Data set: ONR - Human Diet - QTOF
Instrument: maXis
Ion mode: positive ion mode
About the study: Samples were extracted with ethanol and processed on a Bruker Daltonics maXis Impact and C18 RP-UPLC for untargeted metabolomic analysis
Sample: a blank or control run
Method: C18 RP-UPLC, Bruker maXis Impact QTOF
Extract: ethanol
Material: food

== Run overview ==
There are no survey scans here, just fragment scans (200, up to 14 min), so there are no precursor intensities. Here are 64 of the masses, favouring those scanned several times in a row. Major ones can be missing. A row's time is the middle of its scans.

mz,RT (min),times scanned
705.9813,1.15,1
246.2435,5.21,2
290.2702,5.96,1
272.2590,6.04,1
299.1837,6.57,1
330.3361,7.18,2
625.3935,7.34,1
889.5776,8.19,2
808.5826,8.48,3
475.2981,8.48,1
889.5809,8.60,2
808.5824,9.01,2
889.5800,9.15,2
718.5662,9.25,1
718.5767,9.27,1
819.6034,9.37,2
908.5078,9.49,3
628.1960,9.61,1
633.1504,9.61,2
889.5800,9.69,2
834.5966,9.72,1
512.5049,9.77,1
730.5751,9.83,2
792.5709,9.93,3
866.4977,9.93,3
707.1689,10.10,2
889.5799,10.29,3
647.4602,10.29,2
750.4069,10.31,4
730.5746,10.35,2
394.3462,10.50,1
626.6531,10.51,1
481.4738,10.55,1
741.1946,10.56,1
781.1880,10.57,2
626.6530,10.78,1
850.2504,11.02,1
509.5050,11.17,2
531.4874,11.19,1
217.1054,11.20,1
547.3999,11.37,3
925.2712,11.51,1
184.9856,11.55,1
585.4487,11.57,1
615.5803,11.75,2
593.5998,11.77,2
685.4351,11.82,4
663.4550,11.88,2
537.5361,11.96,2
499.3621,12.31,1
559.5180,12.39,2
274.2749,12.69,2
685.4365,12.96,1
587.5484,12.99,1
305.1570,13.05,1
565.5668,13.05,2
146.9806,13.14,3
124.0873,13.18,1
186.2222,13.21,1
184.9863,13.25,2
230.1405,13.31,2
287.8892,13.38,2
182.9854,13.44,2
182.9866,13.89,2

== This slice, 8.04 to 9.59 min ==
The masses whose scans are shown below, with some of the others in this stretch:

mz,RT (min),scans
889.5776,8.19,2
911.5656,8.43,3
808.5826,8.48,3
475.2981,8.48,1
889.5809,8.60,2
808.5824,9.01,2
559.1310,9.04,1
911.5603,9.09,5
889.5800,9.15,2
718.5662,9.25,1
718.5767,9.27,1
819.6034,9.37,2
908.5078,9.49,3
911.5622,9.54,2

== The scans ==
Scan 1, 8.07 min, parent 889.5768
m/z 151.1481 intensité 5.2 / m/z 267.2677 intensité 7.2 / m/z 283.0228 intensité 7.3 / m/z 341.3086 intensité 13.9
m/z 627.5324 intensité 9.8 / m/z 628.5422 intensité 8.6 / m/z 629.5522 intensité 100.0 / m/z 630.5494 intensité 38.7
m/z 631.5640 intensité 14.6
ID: Lipid PI 38:3 (C47H85O13P, [M+H]+); chains and positions are not fixed. Estimated probability 0.94.
Annotated peaks:
151.1481 C11H19+
267.2677 C18H35O+
627.5324 C41H71O4+
629.5522 C41H73O4+
631.5640 C41H75O4+

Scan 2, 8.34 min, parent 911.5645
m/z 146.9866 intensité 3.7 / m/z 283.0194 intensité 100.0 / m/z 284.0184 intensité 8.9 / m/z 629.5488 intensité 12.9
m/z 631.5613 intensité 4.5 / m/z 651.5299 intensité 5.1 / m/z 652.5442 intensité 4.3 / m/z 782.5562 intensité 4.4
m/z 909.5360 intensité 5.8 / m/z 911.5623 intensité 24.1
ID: Ion C47H85NaO13P+, likely [M+Na]+ of C47H85O13P; structure open. Estimated probability 0.96.
Annotated peaks:
283.0194 C6H13NaO9P+
631.5613 C39H76NaO4+
911.5623 C47H85NaO13P+ precursor

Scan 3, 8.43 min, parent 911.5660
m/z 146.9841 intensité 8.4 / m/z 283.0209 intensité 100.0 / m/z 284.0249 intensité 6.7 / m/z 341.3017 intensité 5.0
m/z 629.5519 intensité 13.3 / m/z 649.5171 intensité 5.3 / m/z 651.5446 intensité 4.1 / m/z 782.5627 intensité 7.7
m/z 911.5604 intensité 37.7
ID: Ion C47H85NaO13P+, likely [M+Na]+ of C47H85O13P; structure open. Estimated probability 0.94. Likely class: Glycerophospholipids.
Annotated peaks:
146.9841 C4H4O4P+
629.5519 C41H73O4+
651.5446 C38H77NaO4P+
911.5604 C47H85NaO13P+ precursor

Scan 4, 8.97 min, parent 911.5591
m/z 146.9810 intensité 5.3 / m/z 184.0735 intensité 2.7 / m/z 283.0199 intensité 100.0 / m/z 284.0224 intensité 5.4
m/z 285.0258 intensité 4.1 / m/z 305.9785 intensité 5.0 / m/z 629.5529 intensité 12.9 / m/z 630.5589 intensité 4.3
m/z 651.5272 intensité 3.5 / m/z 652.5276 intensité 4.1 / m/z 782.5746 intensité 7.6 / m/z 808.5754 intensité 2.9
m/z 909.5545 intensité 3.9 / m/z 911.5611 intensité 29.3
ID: Lipid PI 38:3 (C47H85O13P, [M+Na]+); chains and positions are not fixed. Estimated probability 0.92.
Annotated peaks:
146.9810 C2H5NaO4P+
283.0199 C6H13NaO9P+
629.5529 C41H73O4+

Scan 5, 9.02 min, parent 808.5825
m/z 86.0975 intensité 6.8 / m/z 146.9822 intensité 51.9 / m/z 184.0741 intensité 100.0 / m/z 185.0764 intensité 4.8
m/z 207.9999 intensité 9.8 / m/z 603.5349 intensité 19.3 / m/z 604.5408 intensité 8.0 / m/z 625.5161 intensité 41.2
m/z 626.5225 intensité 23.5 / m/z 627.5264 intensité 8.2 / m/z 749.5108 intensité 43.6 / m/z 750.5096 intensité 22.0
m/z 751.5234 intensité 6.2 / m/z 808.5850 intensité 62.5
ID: Composition C44H84NNaO8P+; not identified further. Another ion of the same compound would help confirm this. Estimated probability 0.94.
Annotated peaks:
146.9822 C2H5NaO4P+
626.5225 C35H74NNaO4P+
749.5108 C41H75NaO8P+ loss of C3H9N
751.5234 C41H77NaO8P+ loss of C3H7N
808.5850 C44H84NNaO8P+ precursor

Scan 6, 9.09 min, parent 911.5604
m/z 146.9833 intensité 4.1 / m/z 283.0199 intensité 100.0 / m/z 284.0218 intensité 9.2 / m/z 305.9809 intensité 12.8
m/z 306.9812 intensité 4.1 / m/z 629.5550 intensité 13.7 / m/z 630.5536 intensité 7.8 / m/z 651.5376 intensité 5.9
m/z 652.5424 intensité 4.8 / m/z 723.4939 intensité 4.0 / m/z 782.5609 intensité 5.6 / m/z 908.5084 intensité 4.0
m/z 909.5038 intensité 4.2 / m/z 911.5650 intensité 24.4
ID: Ion C47H85NaO13P+, likely [M+Na]+ of C47H85O13P; structure open. Estimated probability 0.90.
Annotated peaks:
146.9833 C4H4O4P+
283.0199 C6H13NaO9P+
651.5376 C43H71O4+
911.5650 C47H85NaO13P+ precursor

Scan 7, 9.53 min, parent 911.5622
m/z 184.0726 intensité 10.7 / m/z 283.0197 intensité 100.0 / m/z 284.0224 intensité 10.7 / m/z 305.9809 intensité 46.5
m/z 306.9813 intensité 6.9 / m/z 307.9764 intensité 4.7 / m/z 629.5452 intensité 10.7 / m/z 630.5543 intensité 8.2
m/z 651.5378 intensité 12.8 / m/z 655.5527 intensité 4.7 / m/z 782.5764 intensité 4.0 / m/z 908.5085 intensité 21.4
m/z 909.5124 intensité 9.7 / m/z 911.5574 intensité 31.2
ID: Ion C47H85NaO13P+, likely [M+Na]+ of C47H85O13P; structure open. Estimated probability 0.91. Likely class: Glycerophospholipids.
Annotated peaks:
283.0197 C6H13NaO9P+
651.5378 C43H71O4+
655.5527 C39H75O7+
911.5574 C47H85NaO13P+ precursor

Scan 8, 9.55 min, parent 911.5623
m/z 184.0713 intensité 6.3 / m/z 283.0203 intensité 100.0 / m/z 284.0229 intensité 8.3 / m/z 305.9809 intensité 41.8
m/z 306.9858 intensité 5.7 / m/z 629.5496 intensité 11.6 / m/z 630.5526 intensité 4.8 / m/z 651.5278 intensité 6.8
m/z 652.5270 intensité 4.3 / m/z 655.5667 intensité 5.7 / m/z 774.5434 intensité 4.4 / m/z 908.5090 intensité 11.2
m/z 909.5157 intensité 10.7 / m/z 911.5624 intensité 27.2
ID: Ion C47H85NaO13P+, likely [M+Na]+ of C47H85O13P; structure open. Estimated probability 0.92.

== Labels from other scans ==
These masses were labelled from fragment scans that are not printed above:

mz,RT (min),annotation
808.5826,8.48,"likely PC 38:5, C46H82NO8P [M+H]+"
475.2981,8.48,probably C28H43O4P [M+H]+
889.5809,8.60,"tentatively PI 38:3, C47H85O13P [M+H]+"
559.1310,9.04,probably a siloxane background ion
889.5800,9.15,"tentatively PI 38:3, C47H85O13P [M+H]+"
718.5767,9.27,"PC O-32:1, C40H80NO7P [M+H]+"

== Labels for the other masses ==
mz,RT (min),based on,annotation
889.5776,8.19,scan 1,"PI 38:3, C47H85O13P [M+H]+"
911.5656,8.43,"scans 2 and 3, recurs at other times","probably C47H85O13P [M+Na]+ (perhaps background, or a peak's tail)"
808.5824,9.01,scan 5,probably C44H84NNaO8P+
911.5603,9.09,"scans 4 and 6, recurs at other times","PI 38:3, C47H85O13P [M+Na]+ (perhaps background, or a peak's tail)"
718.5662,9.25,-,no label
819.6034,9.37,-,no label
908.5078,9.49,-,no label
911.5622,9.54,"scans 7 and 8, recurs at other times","probably C47H85O13P [M+Na]+ (perhaps background, or a peak's tail)"